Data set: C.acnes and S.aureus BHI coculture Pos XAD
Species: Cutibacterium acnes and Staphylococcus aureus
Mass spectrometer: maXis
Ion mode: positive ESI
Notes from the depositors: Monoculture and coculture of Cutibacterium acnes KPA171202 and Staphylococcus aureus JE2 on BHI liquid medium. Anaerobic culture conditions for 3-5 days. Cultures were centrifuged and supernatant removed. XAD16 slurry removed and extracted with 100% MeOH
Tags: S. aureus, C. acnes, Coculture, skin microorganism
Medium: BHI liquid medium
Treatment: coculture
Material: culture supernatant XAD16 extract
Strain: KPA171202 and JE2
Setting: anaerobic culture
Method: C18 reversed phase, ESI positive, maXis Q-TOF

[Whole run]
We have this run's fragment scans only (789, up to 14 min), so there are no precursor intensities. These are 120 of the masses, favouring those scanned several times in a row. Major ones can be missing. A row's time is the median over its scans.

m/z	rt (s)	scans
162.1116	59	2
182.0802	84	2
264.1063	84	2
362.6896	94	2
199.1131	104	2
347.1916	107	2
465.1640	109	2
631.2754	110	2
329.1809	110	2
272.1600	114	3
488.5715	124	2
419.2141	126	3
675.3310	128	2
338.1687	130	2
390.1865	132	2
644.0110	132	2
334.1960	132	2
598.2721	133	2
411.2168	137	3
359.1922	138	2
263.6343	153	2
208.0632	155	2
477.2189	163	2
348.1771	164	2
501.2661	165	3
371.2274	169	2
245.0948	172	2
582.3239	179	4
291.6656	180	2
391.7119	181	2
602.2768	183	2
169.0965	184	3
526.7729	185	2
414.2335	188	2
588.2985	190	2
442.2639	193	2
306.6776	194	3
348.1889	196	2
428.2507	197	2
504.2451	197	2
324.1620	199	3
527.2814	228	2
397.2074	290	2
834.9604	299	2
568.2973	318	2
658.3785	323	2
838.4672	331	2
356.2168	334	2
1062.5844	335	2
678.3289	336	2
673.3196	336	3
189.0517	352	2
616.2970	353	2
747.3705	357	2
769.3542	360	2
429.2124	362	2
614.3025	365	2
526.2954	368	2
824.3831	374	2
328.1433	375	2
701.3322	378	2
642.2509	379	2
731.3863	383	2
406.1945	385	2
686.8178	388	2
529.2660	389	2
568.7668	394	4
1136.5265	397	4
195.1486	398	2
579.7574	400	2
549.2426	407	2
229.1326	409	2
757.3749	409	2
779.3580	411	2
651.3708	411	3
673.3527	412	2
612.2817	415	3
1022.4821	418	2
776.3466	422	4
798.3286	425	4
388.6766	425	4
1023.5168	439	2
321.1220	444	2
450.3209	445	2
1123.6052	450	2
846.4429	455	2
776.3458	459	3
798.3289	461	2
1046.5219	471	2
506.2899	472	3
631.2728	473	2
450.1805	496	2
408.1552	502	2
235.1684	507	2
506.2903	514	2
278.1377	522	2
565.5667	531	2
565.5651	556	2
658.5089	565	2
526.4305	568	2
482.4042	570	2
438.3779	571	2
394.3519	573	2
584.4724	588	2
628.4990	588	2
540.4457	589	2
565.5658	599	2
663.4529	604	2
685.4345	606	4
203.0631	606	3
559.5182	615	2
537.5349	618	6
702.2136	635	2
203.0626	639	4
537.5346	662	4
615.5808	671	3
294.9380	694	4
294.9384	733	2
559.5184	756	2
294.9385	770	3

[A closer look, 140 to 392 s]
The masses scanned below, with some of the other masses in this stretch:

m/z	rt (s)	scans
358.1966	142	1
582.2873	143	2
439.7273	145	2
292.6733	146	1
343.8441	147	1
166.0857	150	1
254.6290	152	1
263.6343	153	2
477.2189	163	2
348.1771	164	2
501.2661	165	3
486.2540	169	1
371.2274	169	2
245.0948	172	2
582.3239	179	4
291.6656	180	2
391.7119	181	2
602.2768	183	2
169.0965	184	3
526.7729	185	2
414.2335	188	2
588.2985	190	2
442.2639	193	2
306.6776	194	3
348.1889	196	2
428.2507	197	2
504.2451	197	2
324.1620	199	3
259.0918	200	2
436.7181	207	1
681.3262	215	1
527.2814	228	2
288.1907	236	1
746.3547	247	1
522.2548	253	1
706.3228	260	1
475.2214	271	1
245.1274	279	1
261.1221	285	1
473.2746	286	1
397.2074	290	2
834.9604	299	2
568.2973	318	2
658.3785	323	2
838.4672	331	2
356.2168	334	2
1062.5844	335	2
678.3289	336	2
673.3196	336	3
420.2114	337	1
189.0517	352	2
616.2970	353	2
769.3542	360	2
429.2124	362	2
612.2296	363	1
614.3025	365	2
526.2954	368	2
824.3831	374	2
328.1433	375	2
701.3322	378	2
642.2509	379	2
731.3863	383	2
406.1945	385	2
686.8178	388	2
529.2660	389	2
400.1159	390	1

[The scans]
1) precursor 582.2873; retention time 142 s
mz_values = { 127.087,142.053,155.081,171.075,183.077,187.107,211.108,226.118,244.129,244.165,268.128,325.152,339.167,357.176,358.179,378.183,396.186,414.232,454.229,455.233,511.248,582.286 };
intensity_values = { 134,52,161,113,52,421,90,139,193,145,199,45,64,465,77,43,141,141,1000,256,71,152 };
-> Likely formula C25H39N7O9 ([M+H]+, ion C25H40N7O9+). (p = 0.75).
Assigned peaks: 127.087 C6H11N2O+; 155.081 C7H11N2O2+; 171.075 C7H11N2O3+; 187.107 C8H15N2O3+; 211.108 C10H15N2O3+; 226.118 C10H16N3O3+; 244.165 C11H22N3O3+; 357.176 C15H25N4O6+; 396.186 C17H26N5O6+; 454.229 C20H32N5O7+; 511.248 C22H35N6O8+ (loss of C3H5NO); 582.286 C25H40N7O9+ (precursor)
Structure candidates for C25H39N7O9 [M+H]+, most likely first: CC(N)C(=O)NCC(=O)N1CCCC1C(=O)N1CC(O)CC1C(=O)NCC(=O)N1CCCC1C(=O)NC(C)C(=O)O (in silico), p=16%; other, p=84%

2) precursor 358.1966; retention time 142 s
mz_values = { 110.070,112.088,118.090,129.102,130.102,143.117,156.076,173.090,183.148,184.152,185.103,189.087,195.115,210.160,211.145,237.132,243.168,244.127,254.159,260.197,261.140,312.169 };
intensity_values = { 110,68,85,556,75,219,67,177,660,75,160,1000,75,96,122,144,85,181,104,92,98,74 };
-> Likely formula C16H27N3O6 ([M+H]+, ion C16H28N3O6+). (p = 0.91).
Assigned peaks: 110.070 C5H8N3+; 129.102 C6H13N2O+; 143.117 C7H15N2O+; 156.076 C6H10N3O2+; 173.090 C7H13N2O3+; 183.148 C10H19N2O+; 189.087 C7H13N2O4+; 195.115 C15H15+; 210.160 C11H20N3O+; 237.132 C10H21O6+; 244.127 C10H18N3O4+; 254.159 C10H24NO6+

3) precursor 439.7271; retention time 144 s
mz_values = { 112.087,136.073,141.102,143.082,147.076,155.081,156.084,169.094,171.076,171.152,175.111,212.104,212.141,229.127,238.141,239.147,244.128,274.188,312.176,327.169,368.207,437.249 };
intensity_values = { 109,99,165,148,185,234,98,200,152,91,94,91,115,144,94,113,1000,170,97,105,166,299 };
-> By mass alone: 147.076 C5H11N2O3+. Formula: undetermined. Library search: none.

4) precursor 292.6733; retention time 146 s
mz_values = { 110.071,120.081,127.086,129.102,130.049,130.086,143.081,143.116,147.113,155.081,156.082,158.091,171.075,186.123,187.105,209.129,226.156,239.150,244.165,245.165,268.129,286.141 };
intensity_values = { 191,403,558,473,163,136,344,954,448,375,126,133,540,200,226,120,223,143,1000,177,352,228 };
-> Formula: undetermined. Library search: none.

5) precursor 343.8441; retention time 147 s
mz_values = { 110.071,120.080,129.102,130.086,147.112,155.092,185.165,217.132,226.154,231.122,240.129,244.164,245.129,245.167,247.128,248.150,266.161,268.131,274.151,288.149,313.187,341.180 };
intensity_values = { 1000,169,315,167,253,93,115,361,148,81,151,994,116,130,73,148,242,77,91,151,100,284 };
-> By mass alone: 120.080 C8H10N+. Commonly read as 120.080 (phenylalanine immonium), though other structures fit. Formula: undetermined. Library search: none.

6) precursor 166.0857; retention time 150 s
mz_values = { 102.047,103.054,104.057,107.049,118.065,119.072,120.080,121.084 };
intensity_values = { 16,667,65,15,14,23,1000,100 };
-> The ion is C9H12NO2+. (p = 1.00). Likely class: Carboxylic acids and derivatives.
Assigned peaks: 103.054 C8H7+ (loss of CH5NO2); 120.080 C8H10N+ (loss of CH2O2)

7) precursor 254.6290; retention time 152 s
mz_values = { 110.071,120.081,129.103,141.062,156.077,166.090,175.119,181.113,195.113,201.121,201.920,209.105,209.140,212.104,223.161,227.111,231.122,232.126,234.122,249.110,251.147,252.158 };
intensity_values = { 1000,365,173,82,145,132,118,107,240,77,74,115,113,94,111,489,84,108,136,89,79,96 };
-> Formula: undetermined. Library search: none.

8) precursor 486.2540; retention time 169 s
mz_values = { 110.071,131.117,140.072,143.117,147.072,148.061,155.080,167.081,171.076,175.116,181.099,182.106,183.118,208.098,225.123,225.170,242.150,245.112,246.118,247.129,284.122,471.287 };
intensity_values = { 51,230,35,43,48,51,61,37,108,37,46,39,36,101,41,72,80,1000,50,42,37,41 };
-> Likely formula C21H35N5O8 ([M+H]+, ion C21H36N5O8+). (p = 0.94).
Assigned peaks: 110.071 C5H8N3+; 131.117 C6H15N2O+; 143.117 C7H15N2O+; 148.061 C6H6N5+; 155.080 C7H11N2O2+; 171.076 C7H11N2O3+; 208.098 C14H12N2+•; 225.123 C11H17N2O3+; 225.170 C11H21N4O+; 245.112 C10H17N2O5+; 247.129 C10H19N2O5+

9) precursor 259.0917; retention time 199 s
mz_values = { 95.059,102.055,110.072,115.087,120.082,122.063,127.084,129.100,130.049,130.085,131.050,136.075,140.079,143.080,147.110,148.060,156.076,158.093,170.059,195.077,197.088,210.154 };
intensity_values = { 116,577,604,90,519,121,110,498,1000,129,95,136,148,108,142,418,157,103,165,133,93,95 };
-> The ion is C10H15N2O6+. (p = 0.96).
Assigned peaks: 102.055 C4H8NO2+; 115.087 C5H11N2O+; 130.049 C5H8NO3+; 130.085 C6H12NO2+; 136.075 C8H10NO+; 143.080 C6H11N2O2+; 148.060 C5H10NO4+; 195.077 C9H11N2O3+ (loss of CH2O2 + H2O)

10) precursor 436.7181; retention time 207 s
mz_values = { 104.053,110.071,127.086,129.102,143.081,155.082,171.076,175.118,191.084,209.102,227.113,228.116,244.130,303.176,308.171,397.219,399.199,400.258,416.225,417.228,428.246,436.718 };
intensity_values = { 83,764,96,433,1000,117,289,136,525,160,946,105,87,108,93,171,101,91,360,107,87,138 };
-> By mass alone: 143.081 C6H11N2O2+. Formula: undetermined. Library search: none.

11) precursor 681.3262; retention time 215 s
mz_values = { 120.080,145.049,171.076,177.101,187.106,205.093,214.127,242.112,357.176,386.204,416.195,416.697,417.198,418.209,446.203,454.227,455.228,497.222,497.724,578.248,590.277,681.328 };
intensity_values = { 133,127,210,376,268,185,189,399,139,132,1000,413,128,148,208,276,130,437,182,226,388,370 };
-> By mass alone: 120.080 C8H10N+. Formula: undetermined. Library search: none.

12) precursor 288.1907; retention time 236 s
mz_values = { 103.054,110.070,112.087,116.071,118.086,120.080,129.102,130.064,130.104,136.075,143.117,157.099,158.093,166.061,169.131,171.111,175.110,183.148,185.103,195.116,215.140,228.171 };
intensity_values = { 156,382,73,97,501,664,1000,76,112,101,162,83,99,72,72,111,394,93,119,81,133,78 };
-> Likely formula C13H25N3O4 ([M+H]+, ion C13H26N3O4+). (p = 0.95).
Assigned peaks: 103.054 C8H7+; 110.070 C5H8N3+; 112.087 C5H10N3+; 118.086 C5H12NO2+; 120.080 C8H10N+; 129.102 C6H13N2O+; 130.064 C9H8N+; 136.075 C8H10NO+; 143.117 C7H15N2O+; 158.093 C6H12N3O2+; 175.110 C12H15O+; 183.148 C10H19N2O+; 215.140 C13H17N3+•; 228.171 C11H22N3O2+ (loss of C2H4O2)

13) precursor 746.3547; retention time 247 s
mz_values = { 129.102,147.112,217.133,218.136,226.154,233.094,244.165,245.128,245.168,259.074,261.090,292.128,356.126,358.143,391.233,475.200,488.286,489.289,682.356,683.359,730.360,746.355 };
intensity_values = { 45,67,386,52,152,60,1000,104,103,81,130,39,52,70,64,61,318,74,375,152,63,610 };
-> Likely formula C35H51N7O9S ([M+H]+, ion C35H52N7O9S+). (p = 0.95). Likely class: Polypeptides.
Assigned peaks: 129.102 C6H13N2O+; 147.112 C6H15N2O2+; 217.133 C13H17N2O+; 226.154 C11H20N3O2+; 244.165 C11H22N3O3+; 245.128 C14H17N2O2+; 746.355 C35H52N7O9S+ (precursor)
Structure candidates for C35H51N7O9S [M+H]+, most likely first: CS(=O)CCC(NC(=O)C1CCC(=O)N1)C(=O)N1CCCC1C(=O)NC(Cc1ccccc1)C(=O)N1CCCC1C(=O)NC(CCCCN)C(=O)O (in silico), p=20%; other, p=80%

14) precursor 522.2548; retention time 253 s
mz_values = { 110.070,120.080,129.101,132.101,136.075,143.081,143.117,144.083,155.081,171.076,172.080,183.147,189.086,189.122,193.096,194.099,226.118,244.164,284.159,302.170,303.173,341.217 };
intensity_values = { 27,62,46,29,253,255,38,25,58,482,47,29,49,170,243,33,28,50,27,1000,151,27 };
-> Likely formula C24H35N5O8 ([M+H]+, ion C24H36N5O8+). (p = 0.97). Likely class: Carboxylic acids and derivatives.
Assigned peaks: 120.080 C8H10N+; 129.101 C6H13N2O+; 136.075 C8H10NO+; 143.081 C6H11N2O2+; 155.081 C7H11N2O2+; 171.076 C7H11N2O3+; 189.086 C7H13N2O4+; 189.122 C8H17N2O3+; 193.096 C10H13N2O2+; 244.164 C11H22N3O3+; 302.170 C13H24N3O5+

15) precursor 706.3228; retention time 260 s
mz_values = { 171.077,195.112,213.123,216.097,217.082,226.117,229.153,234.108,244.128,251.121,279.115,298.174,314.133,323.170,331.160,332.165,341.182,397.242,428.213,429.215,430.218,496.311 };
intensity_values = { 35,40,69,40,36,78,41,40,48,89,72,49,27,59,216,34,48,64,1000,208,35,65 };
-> Likely formula C32H47N7O9S ([M+H]+, ion C32H48N7O9S+). (p = 0.97). Likely class: Polypeptides.
Assigned peaks: 195.112 C10H15N2O2+; 213.123 C10H17N2O3+; 226.117 C10H16N3O3+; 229.153 C11H21N2O3+; 251.121 C13H19N2OS+; 298.174 C14H24N3O4+; 331.160 C13H23N4O6+
Structure candidates for C32H47N7O9S [M+H]+, most likely first: CSCCC(N)C(=O)NC(Cc1ccccc1)C(=O)N1CCCC1C(=O)N1CCCC1C(=O)NC(CCC(N)=O)C(=O)NC(CO)C(=O)O (in silico), p=21%; other, p=79%

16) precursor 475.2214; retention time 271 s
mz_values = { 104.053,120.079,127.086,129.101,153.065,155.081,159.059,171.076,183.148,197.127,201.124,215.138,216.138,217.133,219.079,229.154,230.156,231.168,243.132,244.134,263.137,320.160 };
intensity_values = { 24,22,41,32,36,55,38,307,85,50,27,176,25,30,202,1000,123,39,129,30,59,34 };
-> Likely formula C20H34N4O7S ([M+H]+, ion C20H35N4O7S+). (p = 0.95).
Assigned peaks: 127.086 C6H11N2O+; 155.081 C7H11N2O2+; 171.076 C7H11N2O3+; 183.148 C10H19N2O+; 197.127 C10H17N2O2+; 215.138 C10H19N2O3+; 229.154 C11H21N2O3+; 243.132 C11H19N2O4+; 263.137 C14H19N2O3+
Structure candidates for C20H34N4O7S [M+H]+, most likely first: CCC(C)C(NC(=O)C1CCCN1C(=O)C(CCSC)NC(=O)C(N)CC(=O)O)C(=O)O (in silico), p=12%; CSCCC(NC(=O)C(N)CC(=O)O)C(=O)N1CCCC1C(=O)NC(CC(C)C)C(=O)O (in silico), p=4%; other, p=84%

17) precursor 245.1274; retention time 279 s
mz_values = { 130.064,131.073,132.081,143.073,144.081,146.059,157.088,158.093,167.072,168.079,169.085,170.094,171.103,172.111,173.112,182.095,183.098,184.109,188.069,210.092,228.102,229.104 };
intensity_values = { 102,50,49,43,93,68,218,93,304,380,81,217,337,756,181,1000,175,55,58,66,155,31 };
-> The ion is C14H17N2O2+. (p = 1.00).
Assigned peaks: 130.064 C9H8N+; 144.081 C10H10N+; 146.059 C9H8NO+ (loss of C5H9NO); 157.088 C11H11N+•; 167.072 C12H9N+•; 168.079 C12H10N+ (loss of C2H7NO2); 171.103 C12H13N+•; 172.111 C12H14N+ (loss of C2H3NO2); 182.095 C13H12N+ (loss of CH5NO2); 210.092 C14H12NO+ (loss of H2O + NH3); 228.102 C14H14NO2+ (loss of NH3)

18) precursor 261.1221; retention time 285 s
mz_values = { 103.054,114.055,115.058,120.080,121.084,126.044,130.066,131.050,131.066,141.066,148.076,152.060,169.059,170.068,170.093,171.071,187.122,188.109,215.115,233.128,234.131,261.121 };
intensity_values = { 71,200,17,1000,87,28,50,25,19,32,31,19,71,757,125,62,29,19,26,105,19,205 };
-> Formula C14H16N2O3, ion [M+H]+. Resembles cyclo(Phe-4-Hyp) (O=C1NC(Cc2ccccc2)C(=O)N2CC(O)CC12) but not peak for peak; possibly an isomer. Belongs to Organic acids and derivatives > Carboxylic acids and derivatives.
Assigned peaks: 103.054 C8H7+; 114.055 C5H8NO2+; 120.080 C8H10N+; 170.068 C7H10N2O3+•; 187.122 C12H15N2+ (loss of C2H2O3); 233.128 C13H17N2O2+ (loss of CO); 261.121 C14H17N2O3+ (precursor)

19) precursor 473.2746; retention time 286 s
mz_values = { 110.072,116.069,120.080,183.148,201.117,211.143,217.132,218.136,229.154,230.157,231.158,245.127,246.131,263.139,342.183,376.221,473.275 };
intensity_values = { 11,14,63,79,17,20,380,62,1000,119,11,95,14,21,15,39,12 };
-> Likely formula C25H36N4O5 ([M+H]+, ion C25H37N4O5+). (p = 1.00). Likely class: Polypeptides.
Assigned peaks: 120.080 C8H10N+; 183.148 C10H19N2O+; 217.132 C13H17N2O+; 229.154 C11H21N2O3+; 245.127 C14H17N2O2+; 473.275 C25H37N4O5+ (precursor)
Structure candidates for C25H36N4O5 [M+H]+, most likely first: CCC(C)C(NC(=O)C1CCCN1C(=O)C(Cc1ccccc1)NC(=O)C1CCCN1)C(=O)O (in silico), p=19%; CC(C)CC(NC(=O)C1CCCN1C(=O)C(Cc1ccccc1)NC(=O)C1CCCN1)C(=O)O (in silico), p=3%; other, p=78%

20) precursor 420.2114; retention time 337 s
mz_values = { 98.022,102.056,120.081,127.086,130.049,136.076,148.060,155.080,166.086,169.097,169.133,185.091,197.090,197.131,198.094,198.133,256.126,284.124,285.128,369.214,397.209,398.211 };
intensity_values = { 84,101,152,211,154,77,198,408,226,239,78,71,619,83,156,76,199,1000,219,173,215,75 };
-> By mass alone: 169.133 C9H17N2O+, 136.076 C8H10NO+, 130.049 C5H8NO3+, 120.081 C8H10N+. Commonly read as 120.081 (phenylalanine immonium), though other structures fit. Formula: undetermined. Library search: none.

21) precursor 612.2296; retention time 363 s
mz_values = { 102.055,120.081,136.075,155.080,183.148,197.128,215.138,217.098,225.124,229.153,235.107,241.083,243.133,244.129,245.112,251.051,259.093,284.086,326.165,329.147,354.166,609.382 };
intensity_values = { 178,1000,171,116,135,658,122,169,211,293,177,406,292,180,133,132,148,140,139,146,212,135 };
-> By mass alone: 120.081 C8H10N+, 102.055 C4H8NO2+. Commonly read as 120.081 (phenylalanine immonium), though other structures fit. Formula: undetermined. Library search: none.

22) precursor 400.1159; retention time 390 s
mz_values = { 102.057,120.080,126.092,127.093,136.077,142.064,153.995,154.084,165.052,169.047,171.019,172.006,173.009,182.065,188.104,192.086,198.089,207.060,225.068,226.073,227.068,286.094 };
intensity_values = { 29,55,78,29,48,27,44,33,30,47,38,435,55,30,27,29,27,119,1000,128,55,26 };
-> By mass alone: 120.080 C8H10N+. Formula candidates: C16H22N3O7S+, score 0.25. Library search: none.

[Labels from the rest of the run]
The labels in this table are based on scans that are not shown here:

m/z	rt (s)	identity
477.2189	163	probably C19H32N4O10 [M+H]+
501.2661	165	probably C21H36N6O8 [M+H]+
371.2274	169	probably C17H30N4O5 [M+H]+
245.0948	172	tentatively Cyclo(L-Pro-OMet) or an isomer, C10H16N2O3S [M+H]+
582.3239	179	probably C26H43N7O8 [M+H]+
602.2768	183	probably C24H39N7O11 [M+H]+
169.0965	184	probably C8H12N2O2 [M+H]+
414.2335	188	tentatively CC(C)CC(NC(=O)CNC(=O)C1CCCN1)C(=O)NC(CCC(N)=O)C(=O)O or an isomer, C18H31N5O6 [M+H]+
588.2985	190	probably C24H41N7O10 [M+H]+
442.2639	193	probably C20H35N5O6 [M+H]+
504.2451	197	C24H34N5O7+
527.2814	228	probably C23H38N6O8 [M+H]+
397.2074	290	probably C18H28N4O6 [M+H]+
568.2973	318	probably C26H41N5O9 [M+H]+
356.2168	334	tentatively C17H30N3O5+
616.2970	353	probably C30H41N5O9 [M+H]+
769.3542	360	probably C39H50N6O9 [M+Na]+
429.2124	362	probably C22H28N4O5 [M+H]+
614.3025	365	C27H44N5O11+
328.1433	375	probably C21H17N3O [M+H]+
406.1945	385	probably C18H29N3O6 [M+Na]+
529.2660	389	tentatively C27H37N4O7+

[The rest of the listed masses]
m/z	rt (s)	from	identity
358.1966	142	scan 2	probably C16H27N3O6 [M+H]+
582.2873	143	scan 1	probably C25H39N7O9 [M+H]+
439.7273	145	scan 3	unassigned
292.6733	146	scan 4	unassigned
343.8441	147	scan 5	unassigned
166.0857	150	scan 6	C9H12NO2+
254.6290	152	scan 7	unassigned
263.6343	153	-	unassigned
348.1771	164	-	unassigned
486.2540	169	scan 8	probably C21H35N5O8 [M+H]+
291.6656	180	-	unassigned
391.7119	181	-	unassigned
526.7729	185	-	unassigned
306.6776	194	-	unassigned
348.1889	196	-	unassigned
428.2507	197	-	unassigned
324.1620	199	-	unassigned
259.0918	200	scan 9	C10H15N2O6+
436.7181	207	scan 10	unassigned
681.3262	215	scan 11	unassigned
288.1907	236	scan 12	probably C13H25N3O4 [M+H]+
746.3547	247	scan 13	probably C35H51N7O9S [M+H]+
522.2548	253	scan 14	probably C24H35N5O8 [M+H]+
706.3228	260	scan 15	probably C32H47N7O9S [M+H]+
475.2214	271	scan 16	probably C20H34N4O7S [M+H]+
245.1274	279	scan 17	C14H17N2O2+
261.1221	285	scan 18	tentatively cyclo(Phe-4-Hyp) or an isomer, C14H16N2O3 [M+H]+
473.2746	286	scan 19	probably C25H36N4O5 [M+H]+
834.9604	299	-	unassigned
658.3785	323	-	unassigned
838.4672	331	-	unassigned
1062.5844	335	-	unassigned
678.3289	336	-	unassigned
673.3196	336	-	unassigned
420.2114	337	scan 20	unassigned
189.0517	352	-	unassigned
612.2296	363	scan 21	unassigned
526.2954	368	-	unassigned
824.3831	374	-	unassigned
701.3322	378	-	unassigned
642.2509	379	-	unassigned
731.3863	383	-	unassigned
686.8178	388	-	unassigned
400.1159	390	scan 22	unassigned